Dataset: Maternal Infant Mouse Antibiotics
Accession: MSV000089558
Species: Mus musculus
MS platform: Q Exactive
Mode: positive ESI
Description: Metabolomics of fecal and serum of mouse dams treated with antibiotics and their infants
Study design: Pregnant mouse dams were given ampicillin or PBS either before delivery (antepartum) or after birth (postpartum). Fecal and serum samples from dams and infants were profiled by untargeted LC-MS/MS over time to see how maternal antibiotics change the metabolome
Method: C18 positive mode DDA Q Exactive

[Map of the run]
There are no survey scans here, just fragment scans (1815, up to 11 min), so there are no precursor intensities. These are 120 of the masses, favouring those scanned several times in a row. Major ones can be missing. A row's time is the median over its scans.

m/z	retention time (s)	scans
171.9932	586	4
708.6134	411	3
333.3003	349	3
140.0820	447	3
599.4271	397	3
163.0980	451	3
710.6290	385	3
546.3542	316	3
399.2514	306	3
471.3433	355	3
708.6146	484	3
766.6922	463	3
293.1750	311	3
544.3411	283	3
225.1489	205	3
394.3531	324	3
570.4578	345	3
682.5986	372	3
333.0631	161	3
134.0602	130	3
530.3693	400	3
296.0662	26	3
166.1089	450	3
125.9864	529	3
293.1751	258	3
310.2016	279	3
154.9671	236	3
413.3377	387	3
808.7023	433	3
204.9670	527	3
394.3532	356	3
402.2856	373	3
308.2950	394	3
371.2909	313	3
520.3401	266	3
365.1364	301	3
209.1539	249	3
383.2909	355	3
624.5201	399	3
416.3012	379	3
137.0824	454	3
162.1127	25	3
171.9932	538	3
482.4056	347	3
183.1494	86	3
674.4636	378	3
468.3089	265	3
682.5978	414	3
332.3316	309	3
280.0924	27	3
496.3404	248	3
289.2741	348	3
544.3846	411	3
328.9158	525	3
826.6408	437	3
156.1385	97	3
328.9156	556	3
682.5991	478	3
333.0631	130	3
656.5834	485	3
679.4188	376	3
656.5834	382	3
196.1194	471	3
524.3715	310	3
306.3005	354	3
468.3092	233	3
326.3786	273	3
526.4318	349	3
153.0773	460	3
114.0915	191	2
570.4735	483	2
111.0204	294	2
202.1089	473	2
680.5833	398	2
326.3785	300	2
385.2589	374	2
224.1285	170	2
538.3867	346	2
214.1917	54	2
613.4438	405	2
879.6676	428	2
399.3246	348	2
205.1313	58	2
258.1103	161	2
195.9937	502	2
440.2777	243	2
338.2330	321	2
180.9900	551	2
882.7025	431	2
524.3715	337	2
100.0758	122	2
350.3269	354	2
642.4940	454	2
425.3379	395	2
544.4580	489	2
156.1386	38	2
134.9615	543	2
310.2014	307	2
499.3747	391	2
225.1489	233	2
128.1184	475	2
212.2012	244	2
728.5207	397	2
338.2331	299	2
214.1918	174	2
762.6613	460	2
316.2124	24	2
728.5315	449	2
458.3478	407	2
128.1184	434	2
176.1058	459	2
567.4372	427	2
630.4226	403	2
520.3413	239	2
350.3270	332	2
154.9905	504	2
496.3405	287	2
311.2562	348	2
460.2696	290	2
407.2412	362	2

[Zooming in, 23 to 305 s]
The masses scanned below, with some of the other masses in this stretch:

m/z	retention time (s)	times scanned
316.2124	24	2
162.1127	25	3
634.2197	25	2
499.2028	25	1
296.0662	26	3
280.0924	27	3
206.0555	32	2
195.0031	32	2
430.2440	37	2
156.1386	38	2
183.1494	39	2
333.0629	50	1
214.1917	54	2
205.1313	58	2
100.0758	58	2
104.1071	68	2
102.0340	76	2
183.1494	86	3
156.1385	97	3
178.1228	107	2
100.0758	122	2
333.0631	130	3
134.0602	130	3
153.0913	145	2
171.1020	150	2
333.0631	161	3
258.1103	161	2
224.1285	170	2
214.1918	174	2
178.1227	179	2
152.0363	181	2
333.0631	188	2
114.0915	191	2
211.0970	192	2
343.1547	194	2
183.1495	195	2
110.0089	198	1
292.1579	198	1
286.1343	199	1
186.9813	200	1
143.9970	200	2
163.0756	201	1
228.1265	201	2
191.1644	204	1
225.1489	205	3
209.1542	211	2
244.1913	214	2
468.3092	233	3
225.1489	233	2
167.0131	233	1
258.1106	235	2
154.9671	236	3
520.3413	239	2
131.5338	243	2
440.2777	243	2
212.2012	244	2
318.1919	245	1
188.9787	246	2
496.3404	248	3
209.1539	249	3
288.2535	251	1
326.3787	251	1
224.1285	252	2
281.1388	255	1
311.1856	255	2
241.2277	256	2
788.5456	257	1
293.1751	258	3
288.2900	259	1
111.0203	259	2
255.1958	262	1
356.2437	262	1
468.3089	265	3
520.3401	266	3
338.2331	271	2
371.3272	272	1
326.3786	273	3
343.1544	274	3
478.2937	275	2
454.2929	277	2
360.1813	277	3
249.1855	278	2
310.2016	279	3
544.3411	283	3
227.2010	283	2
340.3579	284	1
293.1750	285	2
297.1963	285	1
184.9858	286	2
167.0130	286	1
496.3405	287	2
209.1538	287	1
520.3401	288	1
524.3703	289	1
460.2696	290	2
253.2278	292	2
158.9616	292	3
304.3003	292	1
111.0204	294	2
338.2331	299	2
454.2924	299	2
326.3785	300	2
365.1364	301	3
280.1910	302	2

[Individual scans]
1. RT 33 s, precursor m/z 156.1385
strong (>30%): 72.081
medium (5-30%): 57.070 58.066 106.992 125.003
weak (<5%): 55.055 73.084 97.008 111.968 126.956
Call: Likely formula C9H17NO ([M+H]+, ion C9H18NO+).
Peaks: m/z 57.070 C4H9+ | m/z 58.066 C3H8N+ | m/z 72.081 C4H10N+

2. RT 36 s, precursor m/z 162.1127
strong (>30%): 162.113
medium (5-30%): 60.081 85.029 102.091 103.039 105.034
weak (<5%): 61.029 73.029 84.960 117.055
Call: Composition C7H16NO3+; not identified further.
Peaks: m/z 60.081 C3H10N+ | m/z 61.029 C2H5O2+ | m/z 73.029 C3H5O2+ | m/z 85.029 C4H5O2+ | m/z 102.091 C5H12NO+ | m/z 103.039 C4H7O3+ | m/z 117.055 C5H9O3+ | m/z 162.113 C7H16NO3+ (precursor)

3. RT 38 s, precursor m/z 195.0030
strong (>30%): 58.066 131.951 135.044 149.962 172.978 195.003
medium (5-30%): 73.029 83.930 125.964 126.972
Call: No confident match or formula.

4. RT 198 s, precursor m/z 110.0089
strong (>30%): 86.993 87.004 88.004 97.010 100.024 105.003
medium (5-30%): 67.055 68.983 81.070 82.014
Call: Reads as magnesium adduct ion (MgC3H4NO2+). This scan alone may not settle the call.

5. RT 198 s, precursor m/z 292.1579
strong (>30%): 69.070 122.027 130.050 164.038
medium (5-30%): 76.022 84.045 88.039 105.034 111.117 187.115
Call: Likely formula C13H25NO4S ([M+H]+, ion C13H26NO4S+). Likely class: Carboxylic acids and derivatives.
Peaks: m/z 69.070 C5H9+ | m/z 76.022 C2H6NS+ | m/z 84.045 C4H6NO+ | m/z 88.039 C3H6NO2+ | m/z 105.034 C7H5O+ | m/z 111.117 C8H15+ | m/z 122.027 C3H8NO2S+ | m/z 130.050 C5H8NO3+ | m/z 164.038 C5H10NO3S+ | m/z 187.115 C10H19OS+
Structure candidates for C13H25NO4S [M+H]+, most likely first: CCCCCCCC(O)SCC(NC(C)=O)C(=O)O (in silico): 0.09 | CCCCCC(CCO)SCC(NC(C)=O)C(=O)O (in silico): 0.03 | not listed: 0.88

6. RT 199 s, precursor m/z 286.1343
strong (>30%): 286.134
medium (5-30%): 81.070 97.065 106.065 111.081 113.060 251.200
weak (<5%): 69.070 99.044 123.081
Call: Low-mass fragments fit 106.065 C7H8N+, 81.070 C6H9+, 69.070 C5H9+.

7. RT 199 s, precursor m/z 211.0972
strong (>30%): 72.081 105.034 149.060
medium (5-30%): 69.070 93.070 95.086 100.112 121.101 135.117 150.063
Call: [M+H]+ of C11H14O4; a weak lead is 2-(2-Hydroxyethoxy)ethyl benzoate, O=C(OCCOCCO)c1ccccc1 or something close to it. Likely class: Benzene and substituted derivatives.
Peaks: m/z 69.070 C5H9+ | m/z 93.070 C7H9+ | m/z 95.086 C7H11+ | m/z 105.034 C7H5O+ | m/z 121.101 C9H13+ | m/z 149.060 C9H9O2+
Structure candidates for C11H14O4 [M+H]+, most likely first: 2-(2-Hydroxyethoxy)ethyl benzoate, O=C(OCCOCCO)c1ccccc1: 0.42 | not listed: 0.58

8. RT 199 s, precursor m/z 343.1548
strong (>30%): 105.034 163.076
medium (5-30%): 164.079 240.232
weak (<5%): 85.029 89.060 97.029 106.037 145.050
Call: [M+H]+ of C20H22O5; best candidate, uncertain: Di(propylene glycol) dibenzoate, CC(COCC(C)OC(=O)c1ccccc1)OC(=O)c1ccccc1. Likely class: Benzene and substituted derivatives.
Peaks: m/z 85.029 C4H5O2+ | m/z 105.034 C7H5O+ | m/z 163.076 C10H11O2+
Structure candidates for C20H22O5 [M+H]+, most likely first: Di(propylene glycol) dibenzoate, CC(COCC(C)OC(=O)c1ccccc1)OC(=O)c1ccccc1: 0.60 | 2-(2-benzoyloxypropoxy)propyl benzoate, CC(COC(=O)c1ccccc1)OCC(C)OC(=O)c1ccccc1: 0.11 | 3-(3-benzoyloxypropoxy)propyl benzoate, O=C(OCCCOCCCOC(=O)c1ccccc1)c1ccccc1: 0.10 | 2-(1-benzoyloxypropan-2-yloxy)propyl benzoate, CC(COC(=O)c1ccccc1)OC(C)COC(=O)c1ccccc1: 0.09 | not listed: 0.10

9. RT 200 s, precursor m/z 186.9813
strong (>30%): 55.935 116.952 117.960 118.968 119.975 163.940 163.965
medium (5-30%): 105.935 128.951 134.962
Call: Reads as inorganic or metal-containing ion.

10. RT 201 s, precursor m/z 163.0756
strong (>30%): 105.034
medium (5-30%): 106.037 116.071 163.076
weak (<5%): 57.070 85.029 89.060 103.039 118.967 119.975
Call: [M+H]+ of C10H10O2, probably Benzoylacetone, CC(=O)CC(=O)c1ccccc1. This scan alone may not settle the call.
Peaks: m/z 105.034 C7H5O+ benzoyl | m/z 163.076 C10H11O2+ (precursor)
Structure candidates for C10H10O2 [M+H]+, most likely first: Benzoylacetone, CC(=O)CC(=O)c1ccccc1: 0.73 | not listed: 0.27

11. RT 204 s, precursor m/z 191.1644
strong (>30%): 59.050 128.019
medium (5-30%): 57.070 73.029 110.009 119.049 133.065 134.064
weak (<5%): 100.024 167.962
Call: Likely formula C10H22O3 ([M+H]+, ion C10H23O3+). Likely class: Organooxygen compounds.
Peaks: m/z 57.070 C4H9+ | m/z 59.050 C3H7O+ | m/z 73.029 C3H5O2+
Structure candidates for C10H22O3 [M+H]+, most likely first: 1-(1-butoxypropan-2-yloxy)propan-2-ol, CCCCOCC(C)OCC(C)O: 0.27 | 2-(2-butoxypropoxy)propan-1-ol, CCCCOC(C)COC(C)CO: 0.05 | 3-(3-butoxypropoxy)propan-1-ol, CCCCOCCCOCCCO (in silico): 0.03 | 1-(2-butoxypropoxy)propan-2-ol, CCCCOC(C)COCC(C)O: 0.03 | not listed: 0.62

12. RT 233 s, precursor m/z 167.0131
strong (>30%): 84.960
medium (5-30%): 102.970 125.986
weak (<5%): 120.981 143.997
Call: Reads as inorganic or metal-containing ion.

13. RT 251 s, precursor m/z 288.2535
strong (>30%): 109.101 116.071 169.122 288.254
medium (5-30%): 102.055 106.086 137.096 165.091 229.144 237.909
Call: Composition C16H34NO3+; not identified further. This scan alone may not settle the call.
Peaks: m/z 102.055 C4H8NO2+ | m/z 106.086 C4H12NO2+ | m/z 109.101 C8H13+ | m/z 116.071 C5H10NO2+ | m/z 137.096 C9H13O+ | m/z 288.254 C16H34NO3+ (precursor)

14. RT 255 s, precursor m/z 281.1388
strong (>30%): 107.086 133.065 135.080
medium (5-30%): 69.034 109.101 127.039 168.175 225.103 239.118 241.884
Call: Best ion formula, uncertain: C15H21O5+.
Peaks: m/z 69.034 C4H5O+ | m/z 107.086 C8H11+ | m/z 109.101 C8H13+ | m/z 127.039 C6H7O3+ | m/z 133.065 C9H9O+ | m/z 135.080 C9H11O+

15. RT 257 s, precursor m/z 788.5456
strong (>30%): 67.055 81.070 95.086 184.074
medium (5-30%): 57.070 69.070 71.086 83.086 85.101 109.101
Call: Likely formula C42H78NO10P ([M+H]+, ion C42H79NO10P+). Likely class: Glycerophospholipids.
Peaks: m/z 57.070 C4H9+ | m/z 67.055 C5H7+ | m/z 69.070 C5H9+ | m/z 71.086 C5H11+ | m/z 81.070 C6H9+ | m/z 83.086 C6H11+ | m/z 85.101 C6H13+ | m/z 95.086 C7H11+ | m/z 109.101 C8H13+ | m/z 184.074 C5H15NO4P+

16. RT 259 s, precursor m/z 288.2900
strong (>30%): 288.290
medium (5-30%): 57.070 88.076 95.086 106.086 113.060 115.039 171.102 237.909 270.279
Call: Composition C17H38NO2+; not identified further.
Peaks: m/z 57.070 C4H9+ | m/z 95.086 C7H11+ | m/z 270.279 C17H36NO+ | m/z 288.290 C17H38NO2+ (precursor)

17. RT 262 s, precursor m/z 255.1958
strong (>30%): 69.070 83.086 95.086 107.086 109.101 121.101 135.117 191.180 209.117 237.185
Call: Composition C15H27O3+; not identified further.
Peaks: m/z 69.070 C5H9+ | m/z 83.086 C6H11+ | m/z 95.086 C7H11+ | m/z 107.086 C8H11+ | m/z 109.101 C8H13+ | m/z 121.101 C9H13+ | m/z 135.117 C10H15+ | m/z 191.180 C14H23+ | m/z 237.185 C15H25O2+

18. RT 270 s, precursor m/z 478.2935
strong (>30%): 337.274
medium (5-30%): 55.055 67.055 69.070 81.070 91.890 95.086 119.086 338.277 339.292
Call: Fragments are those of a lysophosphatidylethanolamine. Mass fits LPE 18:2, C23H44NO7P, as [M+H]+.
Peaks: m/z 55.055 C4H7+ | m/z 67.055 C5H7+ | m/z 69.070 C5H9+ | m/z 81.070 C6H9+ | m/z 95.086 C7H11+ | m/z 119.086 C9H11+ | m/z 337.274 C21H37O3+

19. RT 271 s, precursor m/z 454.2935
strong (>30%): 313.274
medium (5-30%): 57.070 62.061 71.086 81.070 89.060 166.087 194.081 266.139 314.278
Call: Composition C21H45NO7P+; not identified further. Likely class: Glycerophospholipids.
Peaks: m/z 57.070 C4H9+ | m/z 62.061 C2H8NO+ | m/z 71.086 C5H11+ | m/z 81.070 C6H9+ | m/z 89.060 C4H9O2+ | m/z 166.087 C9H12NO2+ | m/z 194.081 C10H12NO3+ | m/z 313.274 C19H37O3+

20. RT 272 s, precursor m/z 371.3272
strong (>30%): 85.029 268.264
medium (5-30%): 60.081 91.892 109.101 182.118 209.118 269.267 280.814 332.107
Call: Composition C21H43N2O3+; not identified further. Likely class: Carboxylic acids and derivatives.
Peaks: m/z 60.081 C3H10N+ | m/z 85.029 C4H5O2+ | m/z 109.101 C8H13+ | m/z 182.118 C10H16NO2+ | m/z 268.264 C17H34NO+

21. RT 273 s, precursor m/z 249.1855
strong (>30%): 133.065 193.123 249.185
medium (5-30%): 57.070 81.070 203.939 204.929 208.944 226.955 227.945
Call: Likely formula C16H24O2 ([M+H]+, ion C16H25O2+).
Peaks: m/z 57.070 C4H9+ | m/z 81.070 C6H9+ | m/z 133.065 C9H9O+ | m/z 193.123 C12H17O2+ | m/z 249.185 C16H25O2+ (precursor)
Structure candidates for C16H24O2 [M+H]+, most likely first: 3',5'-Bis(tert-butyl)-4'-hydroxyacetophenone, CC(=O)c1cc(C(C)(C)C)c(O)c(C(C)(C)C)c1: 0.17 | 1-(3,5-dibutyl-4-hydroxyphenyl)ethanone, CCCCc1cc(C(C)=O)cc(CCCC)c1O: 0.05 | not listed: 0.78

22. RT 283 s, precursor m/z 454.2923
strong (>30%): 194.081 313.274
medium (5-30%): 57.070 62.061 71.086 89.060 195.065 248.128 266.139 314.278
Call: LPE 16:0, C21H44NO7P, [M+H]+; lysophosphatidylethanolamine by its class-specific fragments.
Peaks: m/z 57.070 C4H9+ | m/z 62.061 C2H8NO+ | m/z 71.086 C5H11+ | m/z 89.060 C4H9O2+ | m/z 194.081 C10H12NO3+ | m/z 195.065 C10H11O4+ | m/z 248.128 C14H18NO3+ | m/z 313.274 C19H37O3+

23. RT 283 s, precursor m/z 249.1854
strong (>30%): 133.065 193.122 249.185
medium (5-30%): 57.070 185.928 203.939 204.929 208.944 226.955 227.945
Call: Likely formula C16H24O2 ([M+H]+, ion C16H25O2+).
Peaks: m/z 57.070 C4H9+ | m/z 133.065 C9H9O+ | m/z 193.122 C12H17O2+ | m/z 249.185 C16H25O2+ (precursor)
Structure candidates for C16H24O2 [M+H]+, most likely first: 3',5'-Bis(tert-butyl)-4'-hydroxyacetophenone, CC(=O)c1cc(C(C)(C)C)c(O)c(C(C)(C)C)c1: 0.17 | 1-(3,5-dibutyl-4-hydroxyphenyl)ethanone, CCCCc1cc(C(C)=O)cc(CCCC)c1O: 0.05 | not listed: 0.78

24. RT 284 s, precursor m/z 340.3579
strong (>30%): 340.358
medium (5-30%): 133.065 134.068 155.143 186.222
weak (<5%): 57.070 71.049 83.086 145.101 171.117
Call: Best ion formula, uncertain: C22H46NO+.
Peaks: m/z 57.070 C4H9+ | m/z 71.049 C4H7O+ | m/z 83.086 C6H11+ | m/z 155.143 C10H19O+ | m/z 186.222 C12H28N+ | m/z 340.358 C22H46NO+ (precursor)
Structure candidates for C22H45NO [M+H]+, most likely first: Docosanamide, CCCCCCCCCCCCCCCCCCCCCC(N)=O: 0.16 | not listed: 0.84

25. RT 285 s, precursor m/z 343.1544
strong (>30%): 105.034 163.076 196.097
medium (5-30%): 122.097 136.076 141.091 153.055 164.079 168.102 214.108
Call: Likely Di(propylene glycol) dibenzoate, CC(COCC(C)OC(=O)c1ccccc1)OC(=O)c1ccccc1 or a close isomer (C20H22O5, [M+H]+). Likely class: Benzene and substituted derivatives.
Peaks: m/z 105.034 C7H5O+ | m/z 141.091 C8H13O2+ | m/z 153.055 C8H9O3+ | m/z 163.076 C10H11O2+
Structure candidates for C20H22O5 [M+H]+, most likely first: Di(propylene glycol) dibenzoate, CC(COCC(C)OC(=O)c1ccccc1)OC(=O)c1ccccc1: 0.48 | 2-(2-benzoyloxypropoxy)propyl benzoate, CC(COC(=O)c1ccccc1)OCC(C)OC(=O)c1ccccc1: 0.16 | 3-(3-benzoyloxypropoxy)propyl benzoate, O=C(OCCCOCCCOC(=O)c1ccccc1)c1ccccc1: 0.05 | 2-(1-benzoyloxypropan-2-yloxy)propyl benzoate, CC(COC(=O)c1ccccc1)OC(C)COC(=O)c1ccccc1: 0.05 | not listed: 0.26

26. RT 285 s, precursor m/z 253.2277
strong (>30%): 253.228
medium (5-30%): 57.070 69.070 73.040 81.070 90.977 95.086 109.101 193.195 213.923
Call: Best ion formula, uncertain: C15H29N2O+. This scan alone may not settle the call.
Peaks: m/z 57.070 C4H9+ | m/z 69.070 C5H9+ | m/z 73.040 C2H5N2O+ | m/z 81.070 C6H9+ | m/z 95.086 C7H11+ | m/z 109.101 C8H13+ | m/z 193.195 C14H25+ | m/z 253.228 C15H29N2O+ (precursor)
Structure candidates, most likely first: CC1(C)C2CCC(C2)C1(C)NC(=O)C[N+](C)(C)C as [M]+: 0.09 | CC(C)=CCNC(=O)C1CCC(N)C(C)C1(C)C as [M+H]+: 0.03 | not listed: 0.88

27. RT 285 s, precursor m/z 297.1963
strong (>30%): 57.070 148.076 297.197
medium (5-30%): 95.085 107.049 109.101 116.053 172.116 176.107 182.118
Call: Likely formula C19H24N2O ([M+H]+, ion C19H25N2O+). Likely class: Benzene and substituted derivatives.
Peaks: m/z 57.070 C4H9+ | m/z 95.085 C7H11+ | m/z 107.049 C7H7O+ | m/z 109.101 C8H13+ | m/z 148.076 C9H10NO+ | m/z 176.107 C11H14NO+ | m/z 297.197 C19H25N2O+ (precursor)
Structure candidates for C19H24N2O [M+H]+, most likely first: [4-(diethylamino)phenyl]-[4-(ethylamino)phenyl]methanone, CCNc1ccc(C(=O)c2ccc(N(CC)CC)cc2)cc1: 0.35 | [4-(diethylamino)phenyl]-[4-(dimethylamino)phenyl]methanone, CCN(CC)c1ccc(C(=O)c2ccc(N(C)C)cc2)cc1: 0.04 | not listed: 0.61

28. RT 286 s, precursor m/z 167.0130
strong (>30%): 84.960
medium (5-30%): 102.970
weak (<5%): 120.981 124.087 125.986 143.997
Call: Reads as inorganic or metal-containing ion.

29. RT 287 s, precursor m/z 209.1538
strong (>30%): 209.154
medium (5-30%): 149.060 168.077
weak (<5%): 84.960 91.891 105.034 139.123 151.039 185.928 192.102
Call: Best ion formula, uncertain: C13H21O2+. This scan alone may not settle the call.

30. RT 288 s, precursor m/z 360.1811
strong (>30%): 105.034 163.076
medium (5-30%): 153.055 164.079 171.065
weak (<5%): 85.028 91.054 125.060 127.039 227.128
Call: Composition C20H26NO5+; not identified further. Likely class: Benzene and substituted derivatives.
Peaks: m/z 105.034 C7H5O+ | m/z 153.055 C8H9O3+ | m/z 163.076 C10H11O2+ | m/z 171.065 C8H11O4+

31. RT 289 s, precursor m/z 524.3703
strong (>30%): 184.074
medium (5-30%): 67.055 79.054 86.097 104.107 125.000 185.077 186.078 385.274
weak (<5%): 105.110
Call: Lipid: LPC 18:0 (C26H54NO7P, [M+H]+).
Peaks: m/z 67.055 C5H7+ | m/z 79.054 C6H7+ | m/z 86.097 C5H12N+ | m/z 104.107 C5H14NO+ | m/z 125.000 C2H6O4P+ | m/z 184.074 C5H15NO4P+

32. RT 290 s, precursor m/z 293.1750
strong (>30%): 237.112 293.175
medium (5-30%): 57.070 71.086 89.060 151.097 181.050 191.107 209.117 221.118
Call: Composition C17H25O4+; not identified further.
Peaks: m/z 57.070 C4H9+ | m/z 71.086 C5H11+ | m/z 151.097 C6H15O4+ | m/z 181.050 C9H9O4+ | m/z 191.107 C12H15O2+ | m/z 209.117 C12H17O3+ | m/z 221.118 C13H17O3+ | m/z 237.112 C13H17O4+ | m/z 293.175 C17H25O4+ (precursor)

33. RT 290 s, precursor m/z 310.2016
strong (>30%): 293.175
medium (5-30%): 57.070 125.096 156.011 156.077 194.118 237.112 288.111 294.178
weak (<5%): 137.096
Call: Likely formula C17H24O4 ([M+NH4]+, ion C17H28NO4+).
Peaks: m/z 57.070 C4H9+ | m/z 125.096 C8H13O+ | m/z 137.096 C9H13O+ | m/z 194.118 C11H16NO2+ | m/z 237.112 C13H17O4+ | m/z 293.175 C17H25O4+

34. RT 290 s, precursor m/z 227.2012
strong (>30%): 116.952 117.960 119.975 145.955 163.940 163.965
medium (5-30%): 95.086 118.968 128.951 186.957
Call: Likely formula C14H26O2 ([M+H]+, ion C14H27O2+). Some main peaks are unassigned, so the spectrum may be mixed.

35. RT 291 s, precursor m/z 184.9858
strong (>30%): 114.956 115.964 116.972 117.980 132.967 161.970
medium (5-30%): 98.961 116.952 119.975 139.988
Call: Reads as inorganic or metal-containing ion.

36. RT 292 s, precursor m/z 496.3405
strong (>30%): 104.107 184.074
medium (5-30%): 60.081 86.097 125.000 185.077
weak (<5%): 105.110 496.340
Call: [M+H]+ of LPC 16:0, C24H50NO7P (rule-based lipid annotation).
Peaks: m/z 60.081 C3H10N+ | m/z 86.097 C5H12N+ | m/z 104.107 C5H14NO+ | m/z 125.000 C2H6O4P+ | m/z 184.074 C5H15NO4P+ | m/z 496.340 C24H51NO7P+ (precursor)

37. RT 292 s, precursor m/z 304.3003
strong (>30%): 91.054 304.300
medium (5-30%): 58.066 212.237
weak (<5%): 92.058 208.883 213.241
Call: Composition C21H38N+; not identified further. Likely class: Benzene and substituted derivatives.
Peaks: m/z 58.066 C3H8N+ | m/z 91.054 C7H7+ | m/z 212.237 C14H30N+ | m/z 304.300 C21H38N+ (precursor)

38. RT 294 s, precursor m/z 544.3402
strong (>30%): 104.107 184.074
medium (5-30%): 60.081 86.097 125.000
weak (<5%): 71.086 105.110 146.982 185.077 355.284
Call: A weak lead: LPC 20:4, C28H50NO7P, [M+H]+.
Peaks: m/z 60.081 C3H10N+ | m/z 86.097 C5H12N+ | m/z 104.107 C5H14NO+ | m/z 125.000 C2H6O4P+ | m/z 184.074 C5H15NO4P+

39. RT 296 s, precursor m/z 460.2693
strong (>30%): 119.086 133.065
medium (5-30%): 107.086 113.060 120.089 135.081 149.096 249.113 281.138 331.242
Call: Likely formula C26H34O6 ([M+NH4]+, ion C26H38NO6+).
Peaks: m/z 107.086 C8H11+ | m/z 113.060 C6H9O2+ | m/z 119.086 C9H11+ | m/z 133.065 C9H9O+ | m/z 135.081 C9H11O+ | m/z 149.096 C10H13O+ | m/z 249.113 C14H17O4+ | m/z 281.138 C15H21O5+ | m/z 331.242 C25H31+

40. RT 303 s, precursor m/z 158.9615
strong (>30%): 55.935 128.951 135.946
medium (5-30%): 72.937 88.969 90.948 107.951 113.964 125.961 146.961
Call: Reads as salt cluster ion.

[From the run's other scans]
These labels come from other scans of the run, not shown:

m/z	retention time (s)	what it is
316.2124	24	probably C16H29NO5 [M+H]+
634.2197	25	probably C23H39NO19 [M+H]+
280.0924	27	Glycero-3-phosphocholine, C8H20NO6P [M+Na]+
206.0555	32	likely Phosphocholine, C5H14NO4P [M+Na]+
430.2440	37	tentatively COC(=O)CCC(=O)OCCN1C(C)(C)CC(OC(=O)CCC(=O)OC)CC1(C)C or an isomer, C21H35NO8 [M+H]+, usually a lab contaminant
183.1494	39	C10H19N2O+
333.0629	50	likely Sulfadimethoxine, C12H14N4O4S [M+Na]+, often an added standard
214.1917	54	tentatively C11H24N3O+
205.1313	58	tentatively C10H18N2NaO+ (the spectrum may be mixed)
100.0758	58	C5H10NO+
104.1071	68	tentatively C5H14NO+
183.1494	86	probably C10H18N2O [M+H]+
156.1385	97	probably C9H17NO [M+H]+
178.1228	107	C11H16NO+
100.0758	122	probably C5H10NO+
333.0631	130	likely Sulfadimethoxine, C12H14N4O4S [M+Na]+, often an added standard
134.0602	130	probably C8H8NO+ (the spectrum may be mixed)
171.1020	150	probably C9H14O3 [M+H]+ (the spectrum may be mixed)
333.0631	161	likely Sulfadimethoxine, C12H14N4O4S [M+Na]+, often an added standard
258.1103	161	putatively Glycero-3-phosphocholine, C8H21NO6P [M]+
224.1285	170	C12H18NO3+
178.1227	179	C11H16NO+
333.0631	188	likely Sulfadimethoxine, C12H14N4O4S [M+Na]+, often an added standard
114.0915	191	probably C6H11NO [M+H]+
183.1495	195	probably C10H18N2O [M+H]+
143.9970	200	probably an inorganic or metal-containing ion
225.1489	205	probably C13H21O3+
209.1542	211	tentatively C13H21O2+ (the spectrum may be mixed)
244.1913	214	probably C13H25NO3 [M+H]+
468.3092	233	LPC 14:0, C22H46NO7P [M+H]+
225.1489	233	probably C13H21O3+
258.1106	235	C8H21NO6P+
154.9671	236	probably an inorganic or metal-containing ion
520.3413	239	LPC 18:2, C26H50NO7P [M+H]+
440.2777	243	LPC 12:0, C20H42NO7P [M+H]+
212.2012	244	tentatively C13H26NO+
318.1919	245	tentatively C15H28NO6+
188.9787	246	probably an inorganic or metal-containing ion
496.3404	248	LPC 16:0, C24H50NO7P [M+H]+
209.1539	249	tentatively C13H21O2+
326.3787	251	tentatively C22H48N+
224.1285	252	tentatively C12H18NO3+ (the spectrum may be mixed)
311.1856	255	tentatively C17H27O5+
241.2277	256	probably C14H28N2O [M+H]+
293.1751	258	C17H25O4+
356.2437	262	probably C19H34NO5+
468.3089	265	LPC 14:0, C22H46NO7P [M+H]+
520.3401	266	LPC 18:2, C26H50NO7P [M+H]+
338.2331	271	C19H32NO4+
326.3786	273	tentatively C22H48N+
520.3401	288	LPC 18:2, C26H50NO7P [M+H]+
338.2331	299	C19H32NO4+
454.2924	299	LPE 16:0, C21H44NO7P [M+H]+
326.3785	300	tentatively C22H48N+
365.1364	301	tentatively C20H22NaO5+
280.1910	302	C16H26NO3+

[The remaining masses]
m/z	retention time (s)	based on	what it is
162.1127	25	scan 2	C7H16NO3+
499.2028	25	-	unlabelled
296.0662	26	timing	probably [M+K]+ of the molecule that gives 280.0924 (Glycero-3-phosphocholine)
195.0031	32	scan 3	unlabelled
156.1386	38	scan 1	probably C9H17NO [M+H]+
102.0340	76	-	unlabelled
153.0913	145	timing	probably [M+H-H2O]+ of the molecule that gives 171.1020 (C9H14O3)
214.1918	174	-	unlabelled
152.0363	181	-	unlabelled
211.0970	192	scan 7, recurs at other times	tentatively 2-(2-Hydroxyethoxy)ethyl benzoate or an isomer, C11H14O4 [M+H]+, usually a lab contaminant (perhaps background, or a peak's tail)
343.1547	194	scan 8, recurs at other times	tentatively Di(propylene glycol) dibenzoate, C20H22O5 [M+H]+, usually a lab contaminant (perhaps background, or a peak's tail)
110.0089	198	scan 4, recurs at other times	probably a magnesium adduct ion (perhaps background, or a peak's tail)
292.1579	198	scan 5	probably C13H25NO4S [M+H]+
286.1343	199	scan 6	unlabelled
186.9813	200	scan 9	probably an inorganic or metal-containing ion
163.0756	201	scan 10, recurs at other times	likely Benzoylacetone, C10H10O2 [M+H]+ (perhaps background, or a peak's tail)
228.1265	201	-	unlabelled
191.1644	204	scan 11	probably C10H22O3 [M+H]+
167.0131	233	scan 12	probably an inorganic or metal-containing ion
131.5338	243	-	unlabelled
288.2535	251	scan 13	probably C16H34NO3+
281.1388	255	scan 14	tentatively C15H21O5+
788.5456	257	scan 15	probably C42H78NO10P [M+H]+
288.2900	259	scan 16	C17H38NO2+
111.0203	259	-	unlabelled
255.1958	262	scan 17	C15H27O3+
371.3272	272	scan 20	C21H43N2O3+
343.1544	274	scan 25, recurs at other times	likely Di(propylene glycol) dibenzoate or an isomer, C20H22O5 [M+H]+, usually a lab contaminant (perhaps background, or a peak's tail)
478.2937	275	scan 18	LPE 18:2, C23H44NO7P [M+H]+
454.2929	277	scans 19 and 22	LPE 16:0, C21H44NO7P [M+H]+
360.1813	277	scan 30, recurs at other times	C20H26NO5+ (perhaps background, or a peak's tail)
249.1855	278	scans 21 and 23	probably C16H24O2 [M+H]+
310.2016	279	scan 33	probably C17H24O4 [M+NH4]+
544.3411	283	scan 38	tentatively LPC 20:4, C28H50NO7P [M+H]+
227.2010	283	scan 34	probably C14H26O2 [M+H]+ (the spectrum may be mixed)
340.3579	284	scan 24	tentatively C22H46NO+
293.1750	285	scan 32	C17H25O4+
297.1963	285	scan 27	probably C19H24N2O [M+H]+
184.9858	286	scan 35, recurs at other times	probably an inorganic or metal-containing ion (perhaps background, or a peak's tail)
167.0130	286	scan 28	probably an inorganic or metal-containing ion
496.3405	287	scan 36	LPC 16:0, C24H50NO7P [M+H]+
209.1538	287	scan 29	tentatively C13H21O2+
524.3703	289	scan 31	LPC 18:0, C26H54NO7P [M+H]+
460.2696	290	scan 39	probably C26H34O6 [M+NH4]+
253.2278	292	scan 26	tentatively C15H29N2O+
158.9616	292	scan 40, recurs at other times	probably a salt cluster ion (perhaps background, or a peak's tail)
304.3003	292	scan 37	C21H38N+
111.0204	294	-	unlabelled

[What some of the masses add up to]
- At 27 s, 2 masses probably come from one molecule, Glycero-3-phosphocholine (C8H20NO6P): 280.0924 [M+Na]+ and 296.0662 [M+K]+.
- At 150 s, 2 masses probably come from one molecule, C9H14O3: 171.1020 [M+H]+ and 153.0913 [M+H-H2O]+.